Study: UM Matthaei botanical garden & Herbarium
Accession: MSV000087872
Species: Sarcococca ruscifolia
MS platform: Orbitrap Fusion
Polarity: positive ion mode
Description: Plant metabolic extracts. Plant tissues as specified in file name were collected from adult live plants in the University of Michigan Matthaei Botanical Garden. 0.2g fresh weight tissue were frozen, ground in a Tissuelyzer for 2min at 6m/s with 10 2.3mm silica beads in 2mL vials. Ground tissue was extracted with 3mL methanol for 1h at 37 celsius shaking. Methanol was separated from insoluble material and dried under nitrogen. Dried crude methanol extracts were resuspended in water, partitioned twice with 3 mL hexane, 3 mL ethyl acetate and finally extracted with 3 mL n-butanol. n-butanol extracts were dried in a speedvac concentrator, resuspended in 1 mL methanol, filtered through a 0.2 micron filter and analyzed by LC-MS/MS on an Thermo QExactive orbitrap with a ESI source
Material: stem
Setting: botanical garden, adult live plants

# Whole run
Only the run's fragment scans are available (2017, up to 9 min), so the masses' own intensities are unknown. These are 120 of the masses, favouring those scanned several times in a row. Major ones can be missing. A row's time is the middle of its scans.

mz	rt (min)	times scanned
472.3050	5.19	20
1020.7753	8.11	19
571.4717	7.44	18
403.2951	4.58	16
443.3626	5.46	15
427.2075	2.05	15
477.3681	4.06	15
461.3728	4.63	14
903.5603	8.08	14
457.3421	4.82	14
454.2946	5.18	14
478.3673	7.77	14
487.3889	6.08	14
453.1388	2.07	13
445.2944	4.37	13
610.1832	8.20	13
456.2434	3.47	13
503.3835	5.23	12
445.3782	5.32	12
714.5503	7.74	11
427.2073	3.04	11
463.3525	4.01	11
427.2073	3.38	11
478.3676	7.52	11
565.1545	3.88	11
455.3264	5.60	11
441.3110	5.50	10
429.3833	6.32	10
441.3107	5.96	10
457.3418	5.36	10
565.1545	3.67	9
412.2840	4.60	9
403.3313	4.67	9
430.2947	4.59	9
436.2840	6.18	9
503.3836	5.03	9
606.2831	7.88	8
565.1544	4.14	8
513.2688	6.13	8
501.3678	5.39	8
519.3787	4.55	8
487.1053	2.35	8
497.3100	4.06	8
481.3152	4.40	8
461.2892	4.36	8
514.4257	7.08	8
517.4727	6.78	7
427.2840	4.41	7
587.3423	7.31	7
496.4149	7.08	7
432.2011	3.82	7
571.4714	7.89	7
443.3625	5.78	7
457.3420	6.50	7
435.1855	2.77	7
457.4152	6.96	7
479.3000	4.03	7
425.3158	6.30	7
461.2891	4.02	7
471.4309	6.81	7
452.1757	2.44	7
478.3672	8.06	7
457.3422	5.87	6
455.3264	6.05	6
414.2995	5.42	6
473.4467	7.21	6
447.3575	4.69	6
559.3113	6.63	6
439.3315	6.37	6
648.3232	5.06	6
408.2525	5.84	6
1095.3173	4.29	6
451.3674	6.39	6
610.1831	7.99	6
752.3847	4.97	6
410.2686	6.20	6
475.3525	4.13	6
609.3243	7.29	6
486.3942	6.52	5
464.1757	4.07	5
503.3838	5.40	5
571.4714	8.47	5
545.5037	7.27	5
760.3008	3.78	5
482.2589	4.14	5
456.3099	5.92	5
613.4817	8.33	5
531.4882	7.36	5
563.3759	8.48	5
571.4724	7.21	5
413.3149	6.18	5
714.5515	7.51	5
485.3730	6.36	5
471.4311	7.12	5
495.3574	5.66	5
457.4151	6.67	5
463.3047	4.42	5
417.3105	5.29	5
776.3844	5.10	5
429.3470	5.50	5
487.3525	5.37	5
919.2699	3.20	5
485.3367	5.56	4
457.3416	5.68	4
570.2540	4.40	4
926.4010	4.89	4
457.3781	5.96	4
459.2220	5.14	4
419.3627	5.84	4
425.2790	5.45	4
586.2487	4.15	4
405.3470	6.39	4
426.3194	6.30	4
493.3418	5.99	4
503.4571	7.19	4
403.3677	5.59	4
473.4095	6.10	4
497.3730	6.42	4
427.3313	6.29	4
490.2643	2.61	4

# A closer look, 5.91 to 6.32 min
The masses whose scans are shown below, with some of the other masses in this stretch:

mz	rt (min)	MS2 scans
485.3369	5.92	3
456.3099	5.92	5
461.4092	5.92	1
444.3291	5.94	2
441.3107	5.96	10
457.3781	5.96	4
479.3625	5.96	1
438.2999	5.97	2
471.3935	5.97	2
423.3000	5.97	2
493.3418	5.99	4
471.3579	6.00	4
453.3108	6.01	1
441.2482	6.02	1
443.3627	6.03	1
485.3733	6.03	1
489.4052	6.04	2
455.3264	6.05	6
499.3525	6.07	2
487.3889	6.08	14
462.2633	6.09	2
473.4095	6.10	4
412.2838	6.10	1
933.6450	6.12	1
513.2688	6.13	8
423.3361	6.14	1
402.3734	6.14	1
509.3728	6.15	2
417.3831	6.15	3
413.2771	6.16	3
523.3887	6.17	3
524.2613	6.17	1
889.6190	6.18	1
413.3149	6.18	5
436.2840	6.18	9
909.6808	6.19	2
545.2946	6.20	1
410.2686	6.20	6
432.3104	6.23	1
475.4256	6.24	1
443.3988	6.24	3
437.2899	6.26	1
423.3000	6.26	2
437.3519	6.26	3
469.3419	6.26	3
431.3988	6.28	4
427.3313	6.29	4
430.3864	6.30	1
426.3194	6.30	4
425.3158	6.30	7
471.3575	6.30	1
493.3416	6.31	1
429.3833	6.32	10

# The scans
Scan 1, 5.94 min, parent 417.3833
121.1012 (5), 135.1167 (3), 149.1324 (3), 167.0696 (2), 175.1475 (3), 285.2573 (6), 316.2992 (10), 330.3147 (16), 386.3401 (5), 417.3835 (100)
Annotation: The ion is C27H49N2O+. Class: Steroids and steroid derivatives.
Annotated peaks: m/z 417.3835 C27H49N2O+ (precursor); m/z 330.3147 C23H40N+ (loss of C4H9NO); m/z 316.2992 C22H38N+ (loss of C5H11NO); m/z 285.2573 C21H33+ (loss of C6H16N2O); m/z 175.1475 C13H19+; m/z 149.1324 C11H17+; m/z 135.1167 C10H15+; m/z 121.1012 C9H13+

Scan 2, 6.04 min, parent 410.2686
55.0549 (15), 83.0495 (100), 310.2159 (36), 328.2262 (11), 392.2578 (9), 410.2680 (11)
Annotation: The ion is C26H36NO3+.
Annotated peaks: m/z 410.2680 C26H36NO3+ (precursor); m/z 392.2578 C26H34NO2+ (loss of H2O); m/z 328.2262 C21H30NO2+ (loss of C5H6O); m/z 310.2159 C21H28NO+ (loss of C5H8O2); m/z 83.0495 C5H7O+; m/z 55.0549 C4H7+

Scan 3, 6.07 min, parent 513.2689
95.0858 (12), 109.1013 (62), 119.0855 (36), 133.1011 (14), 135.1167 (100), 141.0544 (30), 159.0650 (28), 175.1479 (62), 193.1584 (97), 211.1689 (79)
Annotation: The ion is C26H41O10+. A better scan would help confirm this.
Annotated peaks: m/z 211.1689 C13H23O2+; m/z 193.1584 C13H21O+; m/z 175.1479 C13H19+; m/z 159.0650 C7H11O4+; m/z 141.0544 C7H9O3+; m/z 135.1167 C10H15+; m/z 133.1011 C10H13+; m/z 119.0855 C9H11+; m/z 109.1013 C8H13+; m/z 95.0858 C7H11+

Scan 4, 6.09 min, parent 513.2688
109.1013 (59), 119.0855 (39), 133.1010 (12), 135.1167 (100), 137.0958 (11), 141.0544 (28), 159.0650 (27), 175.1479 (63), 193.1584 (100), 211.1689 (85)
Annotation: The ion is C26H41O10+. A better scan would help confirm this.
Annotated peaks: m/z 211.1689 C13H23O2+; m/z 193.1584 C13H21O+; m/z 175.1479 C13H19+; m/z 159.0650 C7H11O4+; m/z 141.0544 C7H9O3+; m/z 137.0958 C9H13O+; m/z 135.1167 C10H15+; m/z 133.1010 C10H13+; m/z 119.0855 C9H11+; m/z 109.1013 C8H13+

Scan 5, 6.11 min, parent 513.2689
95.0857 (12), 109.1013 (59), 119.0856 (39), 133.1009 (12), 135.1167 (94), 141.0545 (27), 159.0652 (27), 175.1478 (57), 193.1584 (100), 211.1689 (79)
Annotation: The ion is C26H41O10+. A better scan would help confirm this.
Annotated peaks: m/z 211.1689 C13H23O2+; m/z 193.1584 C13H21O+; m/z 175.1478 C13H19+; m/z 159.0652 C7H11O4+; m/z 141.0545 C7H9O3+; m/z 135.1167 C10H15+; m/z 133.1009 C10H13+; m/z 119.0856 C9H11+; m/z 109.1013 C8H13+; m/z 95.0857 C7H11+

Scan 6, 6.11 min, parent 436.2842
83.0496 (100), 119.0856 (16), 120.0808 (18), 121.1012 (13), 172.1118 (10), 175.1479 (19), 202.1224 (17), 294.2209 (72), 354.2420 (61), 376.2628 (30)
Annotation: The ion is C28H38NO3+.
Annotated peaks: m/z 376.2628 C26H34NO+ (loss of C2H4O2); m/z 354.2420 C23H32NO2+ (loss of C5H6O); m/z 294.2209 C21H28N+ (loss of C7H10O3); m/z 202.1224 C13H16NO+; m/z 175.1479 C13H19+; m/z 172.1118 C12H14N+; m/z 121.1012 C9H13+; m/z 120.0808 C8H10N+; m/z 119.0856 C9H11+; m/z 83.0496 C5H7O+

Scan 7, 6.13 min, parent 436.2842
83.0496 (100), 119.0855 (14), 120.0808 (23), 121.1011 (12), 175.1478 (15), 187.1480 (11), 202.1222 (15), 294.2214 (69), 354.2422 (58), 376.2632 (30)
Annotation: The ion is C28H38NO3+.
Annotated peaks: m/z 376.2632 C26H34NO+ (loss of C2H4O2); m/z 354.2422 C23H32NO2+ (loss of C5H6O); m/z 294.2214 C21H28N+ (loss of C7H10O3); m/z 202.1222 C13H16NO+; m/z 187.1480 C14H19+; m/z 175.1478 C13H19+; m/z 121.1011 C9H13+; m/z 120.0808 C8H10N+; m/z 119.0855 C9H11+; m/z 83.0496 C5H7O+

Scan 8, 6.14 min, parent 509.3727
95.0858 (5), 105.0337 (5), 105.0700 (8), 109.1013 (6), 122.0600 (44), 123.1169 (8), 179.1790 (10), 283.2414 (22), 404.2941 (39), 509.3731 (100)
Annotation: Ion C32H49N2O3+, likely [M+H]+ of C32H48N2O3; structure open.
Annotated peaks: m/z 509.3731 C32H49N2O3+ (precursor); m/z 404.2941 C28H38NO+ (loss of C4H11NO2); m/z 283.2414 C21H31+; m/z 179.1790 C13H23+; m/z 123.1169 C9H15+; m/z 122.0600 C7H8NO+; m/z 109.1013 C8H13+; m/z 105.0700 C8H9+; m/z 105.0337 C7H5O+; m/z 95.0858 C7H11+

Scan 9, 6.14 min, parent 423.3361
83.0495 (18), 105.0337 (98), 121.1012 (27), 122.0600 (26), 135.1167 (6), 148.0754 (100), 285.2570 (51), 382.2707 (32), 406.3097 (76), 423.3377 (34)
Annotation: Ion formula probably C28H43N2O+.
Annotated peaks: m/z 423.3377 C28H43N2O+ (precursor); m/z 406.3097 C28H40NO+ (loss of NH3); m/z 285.2570 C21H33+ (loss of C7H10N2O); m/z 148.0754 C9H10NO+; m/z 135.1167 C10H15+; m/z 122.0600 C7H8NO+; m/z 121.1012 C9H13+; m/z 105.0337 C7H5O+; m/z 83.0495 C5H7O+

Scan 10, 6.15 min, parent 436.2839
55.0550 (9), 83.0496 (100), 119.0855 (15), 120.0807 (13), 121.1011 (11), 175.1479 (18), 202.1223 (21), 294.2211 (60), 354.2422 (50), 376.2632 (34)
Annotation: The ion is C28H38NO3+.
Annotated peaks: m/z 376.2632 C26H34NO+ (loss of C2H4O2); m/z 354.2422 C23H32NO2+ (loss of C5H6O); m/z 294.2211 C21H28N+ (loss of C7H10O3); m/z 202.1223 C13H16NO+; m/z 175.1479 C13H19+; m/z 121.1011 C9H13+; m/z 120.0807 C8H10N+; m/z 119.0855 C9H11+; m/z 83.0496 C5H7O+; m/z 55.0550 C4H7+

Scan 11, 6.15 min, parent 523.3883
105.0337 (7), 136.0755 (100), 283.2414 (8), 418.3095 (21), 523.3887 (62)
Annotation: [M+H]+ of C33H50N2O3; a weak lead is CC(=O)OC1C(N(C)C(=O)c2ccccc2)CCC2(C)C3CCC4(C)C(CCC4C(C)N(C)C)C3CCC12 or something close to it. Class: Steroids and steroid derivatives.
Chance of each structure for C33H50N2O3 [M+H]+: CC(=O)OC1C(N(C)C(=O)c2ccccc2)CCC2(C)C3CCC4(C)C(CCC4C(C)N(C)C)C3CCC12 (41%); CC(=O)OC1CC2C(CCC3CC(N(C)C(=O)c4ccccc4)CCC32C)C2CCC(C(C)N(C)C)C12C (13%); something else (46%)
Annotated peaks: m/z 523.3887 C33H51N2O3+ (precursor); m/z 418.3095 C29H40NO+ (loss of C4H11NO2); m/z 283.2414 C21H31+; m/z 136.0755 C8H10NO+; m/z 105.0337 C7H5O+

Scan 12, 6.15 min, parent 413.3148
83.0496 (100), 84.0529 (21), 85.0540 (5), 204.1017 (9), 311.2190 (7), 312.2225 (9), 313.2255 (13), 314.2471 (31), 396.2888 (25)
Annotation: Ion formula probably C26H41N2O2+. A better scan would help confirm this.
Annotated peaks: m/z 396.2888 C26H38NO2+ (loss of NH3); m/z 314.2471 C21H32NO+ (loss of C5H9NO); m/z 204.1017 C12H14NO2+; m/z 83.0496 C5H7O+

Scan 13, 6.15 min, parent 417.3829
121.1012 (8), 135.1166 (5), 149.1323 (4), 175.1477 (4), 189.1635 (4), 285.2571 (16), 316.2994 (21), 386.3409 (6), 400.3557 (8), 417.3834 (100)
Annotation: The ion is C27H49N2O+. Class: Steroids and steroid derivatives.
Annotated peaks: m/z 417.3834 C27H49N2O+ (precursor); m/z 386.3409 C26H44NO+ (loss of CH5N); m/z 316.2994 C22H38N+ (loss of C5H11NO); m/z 285.2571 C21H33+ (loss of C6H16N2O); m/z 189.1635 C14H21+; m/z 175.1477 C13H19+; m/z 149.1323 C11H17+; m/z 135.1166 C10H15+; m/z 121.1012 C9H13+

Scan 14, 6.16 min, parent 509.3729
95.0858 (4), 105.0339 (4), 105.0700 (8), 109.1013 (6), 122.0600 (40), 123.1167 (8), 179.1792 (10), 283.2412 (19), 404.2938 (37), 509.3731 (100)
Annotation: Ion C32H49N2O3+, likely [M+H]+ of C32H48N2O3; structure open.
Annotated peaks: m/z 509.3731 C32H49N2O3+ (precursor); m/z 404.2938 C28H38NO+ (loss of C4H11NO2); m/z 283.2412 C21H31+; m/z 179.1792 C13H23+; m/z 123.1167 C9H15+; m/z 122.0600 C7H8NO+; m/z 109.1013 C8H13+; m/z 105.0700 C8H9+; m/z 105.0339 C7H5O+; m/z 95.0858 C7H11+

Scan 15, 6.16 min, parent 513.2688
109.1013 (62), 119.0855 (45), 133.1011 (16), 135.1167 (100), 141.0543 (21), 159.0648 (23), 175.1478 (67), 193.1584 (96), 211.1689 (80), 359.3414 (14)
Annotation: The ion is C26H41O10+. A better scan would help confirm this.
Annotated peaks: m/z 211.1689 C13H23O2+; m/z 193.1584 C13H21O+; m/z 175.1478 C13H19+; m/z 159.0648 C7H11O4+; m/z 141.0543 C7H9O3+; m/z 135.1167 C10H15+; m/z 133.1011 C10H13+; m/z 119.0855 C9H11+; m/z 109.1013 C8H13+

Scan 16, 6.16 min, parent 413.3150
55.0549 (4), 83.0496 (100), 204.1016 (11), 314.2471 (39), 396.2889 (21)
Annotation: Ion formula probably C26H41N2O2+. A better scan would help confirm this.
Annotated peaks: m/z 396.2889 C26H38NO2+ (loss of NH3); m/z 314.2471 C21H32NO+ (loss of C5H9NO); m/z 204.1016 C12H14NO2+; m/z 83.0496 C5H7O+; m/z 55.0549 C4H7+

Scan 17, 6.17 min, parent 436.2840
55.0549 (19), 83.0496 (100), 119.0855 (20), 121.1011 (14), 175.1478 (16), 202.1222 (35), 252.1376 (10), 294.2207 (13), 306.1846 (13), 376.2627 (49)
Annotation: The ion is C28H38NO3+.
Annotated peaks: m/z 376.2627 C26H34NO+ (loss of C2H4O2); m/z 306.1846 C21H24NO+ (loss of C7H14O2); m/z 294.2207 C21H28N+ (loss of C7H10O3); m/z 252.1376 C17H18NO+ (loss of C11H20O2); m/z 202.1222 C13H16NO+; m/z 175.1478 C13H19+; m/z 121.1011 C9H13+; m/z 119.0855 C9H11+; m/z 83.0496 C5H7O+; m/z 55.0549 C4H7+

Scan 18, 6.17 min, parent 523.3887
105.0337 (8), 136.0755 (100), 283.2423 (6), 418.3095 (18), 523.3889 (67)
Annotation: [M+H]+ of C33H50N2O3; a weak lead is CC(=O)OC1C(N(C)C(=O)c2ccccc2)CCC2(C)C3CCC4(C)C(CCC4C(C)N(C)C)C3CCC12 or something close to it. Class: Steroids and steroid derivatives.
Chance of each structure for C33H50N2O3 [M+H]+: CC(=O)OC1C(N(C)C(=O)c2ccccc2)CCC2(C)C3CCC4(C)C(CCC4C(C)N(C)C)C3CCC12 (41%); CC(=O)OC1CC2C(CCC3CC(N(C)C(=O)c4ccccc4)CCC32C)C2CCC(C(C)N(C)C)C12C (13%); something else (46%)
Annotated peaks: m/z 523.3889 C33H51N2O3+ (precursor); m/z 418.3095 C29H40NO+ (loss of C4H11NO2); m/z 283.2423 C21H31+; m/z 136.0755 C8H10NO+; m/z 105.0337 C7H5O+

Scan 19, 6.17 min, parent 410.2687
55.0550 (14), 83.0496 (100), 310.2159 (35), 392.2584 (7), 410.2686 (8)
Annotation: The ion is C26H36NO3+.
Annotated peaks: m/z 410.2686 C26H36NO3+ (precursor); m/z 392.2584 C26H34NO2+ (loss of H2O); m/z 310.2159 C21H28NO+ (loss of C5H8O2); m/z 83.0496 C5H7O+; m/z 55.0550 C4H7+

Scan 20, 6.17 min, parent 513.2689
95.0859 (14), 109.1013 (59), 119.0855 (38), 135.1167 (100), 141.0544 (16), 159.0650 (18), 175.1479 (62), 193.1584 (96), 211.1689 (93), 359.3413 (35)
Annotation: The ion is C26H41O10+. A better scan would help confirm this.
Annotated peaks: m/z 211.1689 C13H23O2+; m/z 193.1584 C13H21O+; m/z 175.1479 C13H19+; m/z 159.0650 C7H11O4+; m/z 141.0544 C7H9O3+; m/z 135.1167 C10H15+; m/z 119.0855 C9H11+; m/z 109.1013 C8H13+; m/z 95.0859 C7H11+

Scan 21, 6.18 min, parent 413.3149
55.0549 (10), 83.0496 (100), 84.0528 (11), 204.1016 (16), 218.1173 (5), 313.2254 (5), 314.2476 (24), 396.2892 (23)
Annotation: Ion formula probably C26H41N2O2+. A better scan would help confirm this.
Annotated peaks: m/z 396.2892 C26H38NO2+ (loss of NH3); m/z 314.2476 C21H32NO+ (loss of C5H9NO); m/z 218.1173 C13H16NO2+ (loss of C13H25N); m/z 204.1016 C12H14NO2+; m/z 83.0496 C5H7O+; m/z 55.0549 C4H7+

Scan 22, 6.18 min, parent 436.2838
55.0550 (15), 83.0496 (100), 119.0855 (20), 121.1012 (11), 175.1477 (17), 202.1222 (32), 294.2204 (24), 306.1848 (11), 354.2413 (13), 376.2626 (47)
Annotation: The ion is C28H38NO3+.
Annotated peaks: m/z 376.2626 C26H34NO+ (loss of C2H4O2); m/z 306.1848 C21H24NO+ (loss of C7H14O2); m/z 202.1222 C13H16NO+; m/z 175.1477 C13H19+; m/z 121.1012 C9H13+; m/z 119.0855 C9H11+; m/z 83.0496 C5H7O+; m/z 55.0550 C4H7+

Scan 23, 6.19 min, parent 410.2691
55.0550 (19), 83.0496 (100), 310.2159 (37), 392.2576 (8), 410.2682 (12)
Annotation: The ion is C26H36NO3+.
Annotated peaks: m/z 410.2682 C26H36NO3+ (precursor); m/z 392.2576 C26H34NO2+ (loss of H2O); m/z 310.2159 C21H28NO+ (loss of C5H8O2); m/z 83.0496 C5H7O+; m/z 55.0550 C4H7+

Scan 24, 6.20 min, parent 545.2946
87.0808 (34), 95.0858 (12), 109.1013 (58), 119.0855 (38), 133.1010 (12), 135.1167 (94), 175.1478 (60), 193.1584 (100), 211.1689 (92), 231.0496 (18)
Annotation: The ion is C27H45O11+. Class: Fatty Acyls.
Annotated peaks: m/z 231.0496 C9H11O7+; m/z 211.1689 C13H23O2+; m/z 193.1584 C13H21O+; m/z 175.1478 C13H19+; m/z 135.1167 C10H15+; m/z 133.1010 C10H13+; m/z 119.0855 C9H11+; m/z 109.1013 C8H13+; m/z 95.0858 C7H11+; m/z 87.0808 C5H11O+

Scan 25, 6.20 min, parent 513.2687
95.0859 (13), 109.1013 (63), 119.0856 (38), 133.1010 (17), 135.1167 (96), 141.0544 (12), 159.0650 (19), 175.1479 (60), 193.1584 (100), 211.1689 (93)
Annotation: The ion is C26H41O10+. A better scan would help confirm this.
Annotated peaks: m/z 211.1689 C13H23O2+; m/z 193.1584 C13H21O+; m/z 175.1479 C13H19+; m/z 159.0650 C7H11O4+; m/z 141.0544 C7H9O3+; m/z 135.1167 C10H15+; m/z 133.1010 C10H13+; m/z 119.0856 C9H11+; m/z 109.1013 C8H13+; m/z 95.0859 C7H11+

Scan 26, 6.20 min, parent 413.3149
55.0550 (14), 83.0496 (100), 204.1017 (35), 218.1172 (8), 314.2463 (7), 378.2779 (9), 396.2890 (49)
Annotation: Ion formula probably C26H41N2O2+. A better scan would help confirm this.
Annotated peaks: m/z 396.2890 C26H38NO2+ (loss of NH3); m/z 378.2779 C26H36NO+ (loss of H2O + NH3); m/z 218.1172 C13H16NO2+ (loss of C13H25N); m/z 204.1017 C12H14NO2+; m/z 83.0496 C5H7O+; m/z 55.0550 C4H7+

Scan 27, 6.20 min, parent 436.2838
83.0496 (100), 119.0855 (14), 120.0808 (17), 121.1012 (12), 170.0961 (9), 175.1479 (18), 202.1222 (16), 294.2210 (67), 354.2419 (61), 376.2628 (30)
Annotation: The ion is C28H38NO3+.
Annotated peaks: m/z 376.2628 C26H34NO+ (loss of C2H4O2); m/z 354.2419 C23H32NO2+ (loss of C5H6O); m/z 294.2210 C21H28N+ (loss of C7H10O3); m/z 202.1222 C13H16NO+; m/z 175.1479 C13H19+; m/z 170.0961 C12H12N+; m/z 121.1012 C9H13+; m/z 120.0808 C8H10N+; m/z 119.0855 C9H11+; m/z 83.0496 C5H7O+

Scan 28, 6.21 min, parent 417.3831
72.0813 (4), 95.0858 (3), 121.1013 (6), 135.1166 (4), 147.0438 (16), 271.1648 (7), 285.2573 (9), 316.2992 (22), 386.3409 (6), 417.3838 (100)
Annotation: The ion is C27H49N2O+. Class: Steroids and steroid derivatives.
Annotated peaks: m/z 417.3838 C27H49N2O+ (precursor); m/z 386.3409 C26H44NO+ (loss of CH5N); m/z 316.2992 C22H38N+ (loss of C5H11NO); m/z 285.2573 C21H33+ (loss of C6H16N2O); m/z 135.1166 C10H15+; m/z 121.1013 C9H13+; m/z 95.0858 C7H11+; m/z 72.0813 C4H10N+

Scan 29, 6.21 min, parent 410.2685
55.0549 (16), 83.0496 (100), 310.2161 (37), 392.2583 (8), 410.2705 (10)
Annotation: The ion is C26H36NO3+.
Annotated peaks: m/z 410.2705 C26H36NO3+ (precursor); m/z 392.2583 C26H34NO2+ (loss of H2O); m/z 310.2161 C21H28NO+ (loss of C5H8O2); m/z 83.0496 C5H7O+; m/z 55.0549 C4H7+

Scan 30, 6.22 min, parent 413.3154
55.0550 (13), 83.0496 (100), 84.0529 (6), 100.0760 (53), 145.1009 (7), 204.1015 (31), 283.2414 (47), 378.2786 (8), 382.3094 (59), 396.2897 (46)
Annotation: Ion formula probably C26H41N2O2+.
Annotated peaks: m/z 396.2897 C26H38NO2+ (loss of NH3); m/z 378.2786 C26H36NO+ (loss of H2O + NH3); m/z 283.2414 C21H31+ (loss of C5H10N2O2); m/z 204.1015 C12H14NO2+; m/z 145.1009 C11H13+; m/z 100.0760 C5H10NO+; m/z 83.0496 C5H7O+; m/z 55.0550 C4H7+

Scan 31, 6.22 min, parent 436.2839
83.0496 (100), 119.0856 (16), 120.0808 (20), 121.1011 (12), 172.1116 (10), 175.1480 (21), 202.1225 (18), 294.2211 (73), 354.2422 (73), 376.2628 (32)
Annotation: The ion is C28H38NO3+.
Annotated peaks: m/z 376.2628 C26H34NO+ (loss of C2H4O2); m/z 354.2422 C23H32NO2+ (loss of C5H6O); m/z 294.2211 C21H28N+ (loss of C7H10O3); m/z 202.1225 C13H16NO+; m/z 175.1480 C13H19+; m/z 172.1116 C12H14N+; m/z 121.1011 C9H13+; m/z 120.0808 C8H10N+; m/z 119.0856 C9H11+; m/z 83.0496 C5H7O+

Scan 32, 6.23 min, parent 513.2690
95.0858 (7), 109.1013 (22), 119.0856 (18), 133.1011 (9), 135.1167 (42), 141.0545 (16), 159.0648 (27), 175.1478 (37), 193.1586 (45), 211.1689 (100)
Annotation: The ion is C26H41O10+. A better scan would help confirm this.
Annotated peaks: m/z 211.1689 C13H23O2+; m/z 193.1586 C13H21O+; m/z 175.1478 C13H19+; m/z 159.0648 C7H11O4+; m/z 141.0545 C7H9O3+; m/z 135.1167 C10H15+; m/z 133.1011 C10H13+; m/z 119.0856 C9H11+; m/z 109.1013 C8H13+; m/z 95.0858 C7H11+

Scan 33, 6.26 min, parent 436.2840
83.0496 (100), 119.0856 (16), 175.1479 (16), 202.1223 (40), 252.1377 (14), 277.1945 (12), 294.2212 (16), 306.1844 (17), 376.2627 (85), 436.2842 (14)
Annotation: The ion is C28H38NO3+.
Annotated peaks: m/z 436.2842 C28H38NO3+ (precursor); m/z 376.2627 C26H34NO+ (loss of C2H4O2); m/z 306.1844 C21H24NO+ (loss of C7H14O2); m/z 294.2212 C21H28N+ (loss of C7H10O3); m/z 277.1945 C21H25+ (loss of C7H13NO3); m/z 252.1377 C17H18NO+ (loss of C11H20O2); m/z 202.1223 C13H16NO+; m/z 175.1479 C13H19+; m/z 119.0856 C9H11+; m/z 83.0496 C5H7O+

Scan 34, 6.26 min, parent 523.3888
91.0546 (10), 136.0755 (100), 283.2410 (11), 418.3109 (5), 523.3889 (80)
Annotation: [M+H]+ of C33H50N2O3; a weak lead is CC(=O)OC1C(N(C)C(=O)c2ccccc2)CCC2(C)C3CCC4(C)C(CCC4C(C)N(C)C)C3CCC12 or something close to it. Class: Steroids and steroid derivatives.
Chance of each structure for C33H50N2O3 [M+H]+: CC(=O)OC1C(N(C)C(=O)c2ccccc2)CCC2(C)C3CCC4(C)C(CCC4C(C)N(C)C)C3CCC12 (41%); CC(=O)OC1CC2C(CCC3CC(N(C)C(=O)c4ccccc4)CCC32C)C2CCC(C(C)N(C)C)C12C (13%); something else (46%)
Annotated peaks: m/z 523.3889 C33H51N2O3+ (precursor); m/z 418.3109 C29H40NO+ (loss of C4H11NO2); m/z 283.2410 C21H31+; m/z 136.0755 C8H10NO+; m/z 91.0546 C7H7+

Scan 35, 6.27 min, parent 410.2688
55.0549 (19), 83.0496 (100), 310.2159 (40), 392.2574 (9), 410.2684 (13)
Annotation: The ion is C26H36NO3+.
Annotated peaks: m/z 410.2684 C26H36NO3+ (precursor); m/z 392.2574 C26H34NO2+ (loss of H2O); m/z 310.2159 C21H28NO+ (loss of C5H8O2); m/z 83.0496 C5H7O+; m/z 55.0549 C4H7+

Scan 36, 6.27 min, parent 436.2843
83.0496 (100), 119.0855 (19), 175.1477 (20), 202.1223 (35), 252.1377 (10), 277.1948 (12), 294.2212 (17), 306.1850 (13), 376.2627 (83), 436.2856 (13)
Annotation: The ion is C28H38NO3+.
Annotated peaks: m/z 436.2856 C28H38NO3+ (precursor); m/z 376.2627 C26H34NO+ (loss of C2H4O2); m/z 306.1850 C21H24NO+ (loss of C7H14O2); m/z 294.2212 C21H28N+ (loss of C7H10O3); m/z 277.1948 C21H25+ (loss of C7H13NO3); m/z 252.1377 C17H18NO+ (loss of C11H20O2); m/z 202.1223 C13H16NO+; m/z 175.1477 C13H19+; m/z 119.0855 C9H11+; m/z 83.0496 C5H7O+

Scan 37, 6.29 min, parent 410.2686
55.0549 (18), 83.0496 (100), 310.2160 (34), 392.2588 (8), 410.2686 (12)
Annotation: The ion is C26H36NO3+.
Annotated peaks: m/z 410.2686 C26H36NO3+ (precursor); m/z 392.2588 C26H34NO2+ (loss of H2O); m/z 310.2160 C21H28NO+ (loss of C5H8O2); m/z 83.0496 C5H7O+; m/z 55.0549 C4H7+

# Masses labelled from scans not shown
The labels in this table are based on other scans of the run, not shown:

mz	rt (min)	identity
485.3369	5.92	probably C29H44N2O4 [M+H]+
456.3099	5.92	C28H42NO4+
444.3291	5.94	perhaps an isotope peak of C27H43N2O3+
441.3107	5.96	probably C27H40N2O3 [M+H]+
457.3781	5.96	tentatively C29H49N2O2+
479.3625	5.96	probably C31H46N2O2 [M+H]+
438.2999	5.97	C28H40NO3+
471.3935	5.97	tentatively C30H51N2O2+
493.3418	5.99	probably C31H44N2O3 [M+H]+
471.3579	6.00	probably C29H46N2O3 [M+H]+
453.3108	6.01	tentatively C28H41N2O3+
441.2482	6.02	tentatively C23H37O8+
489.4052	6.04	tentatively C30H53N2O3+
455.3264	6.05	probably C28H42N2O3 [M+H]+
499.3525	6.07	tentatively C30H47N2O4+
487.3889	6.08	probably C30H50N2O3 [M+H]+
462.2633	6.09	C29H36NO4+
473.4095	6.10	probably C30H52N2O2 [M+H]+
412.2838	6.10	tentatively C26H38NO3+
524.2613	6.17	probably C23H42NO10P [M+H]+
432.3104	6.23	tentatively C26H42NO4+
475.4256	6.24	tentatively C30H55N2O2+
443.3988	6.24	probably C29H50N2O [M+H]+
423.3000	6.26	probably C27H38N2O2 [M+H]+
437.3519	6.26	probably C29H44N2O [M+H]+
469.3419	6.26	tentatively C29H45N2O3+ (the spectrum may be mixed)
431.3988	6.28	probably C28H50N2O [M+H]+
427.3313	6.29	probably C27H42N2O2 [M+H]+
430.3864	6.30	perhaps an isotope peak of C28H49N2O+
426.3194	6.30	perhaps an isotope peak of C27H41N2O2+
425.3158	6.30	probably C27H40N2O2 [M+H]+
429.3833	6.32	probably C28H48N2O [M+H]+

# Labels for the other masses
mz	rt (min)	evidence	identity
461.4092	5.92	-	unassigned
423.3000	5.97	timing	probably [M+H-H2O]+ of the molecule that gives 441.3107 (C27H40N2O3)
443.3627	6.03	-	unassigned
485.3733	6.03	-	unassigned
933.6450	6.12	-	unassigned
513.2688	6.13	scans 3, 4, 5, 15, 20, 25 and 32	probably C26H41O10+
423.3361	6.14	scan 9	tentatively C28H43N2O+
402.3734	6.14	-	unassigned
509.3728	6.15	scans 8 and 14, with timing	probably C32H48N2O3 [M+H]+, though it may just be [M+Na]+ of the molecule that gives 487.3889 (C30H50N2O3)
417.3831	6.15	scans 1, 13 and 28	C27H49N2O+
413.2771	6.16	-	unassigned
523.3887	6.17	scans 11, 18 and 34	tentatively CC(=O)OC1C(N(C)C(=O)c2ccccc2)CCC2(C)C3CCC4(C)C(CCC4C(C)N(C)C)C3CCC12 or an isomer, C33H50N2O3 [M+H]+
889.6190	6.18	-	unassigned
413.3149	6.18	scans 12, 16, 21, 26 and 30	tentatively C26H41N2O2+
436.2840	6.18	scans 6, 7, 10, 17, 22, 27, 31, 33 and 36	C28H38NO3+
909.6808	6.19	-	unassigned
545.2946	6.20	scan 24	C27H45O11+
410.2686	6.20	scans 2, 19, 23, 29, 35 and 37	C26H36NO3+
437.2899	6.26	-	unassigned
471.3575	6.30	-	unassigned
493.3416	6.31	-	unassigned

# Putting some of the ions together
- At 5.96 min, 2 masses probably come from one molecule, C27H40N2O3: 441.3107 [M+H]+ and 423.3000 [M+H-H2O]+.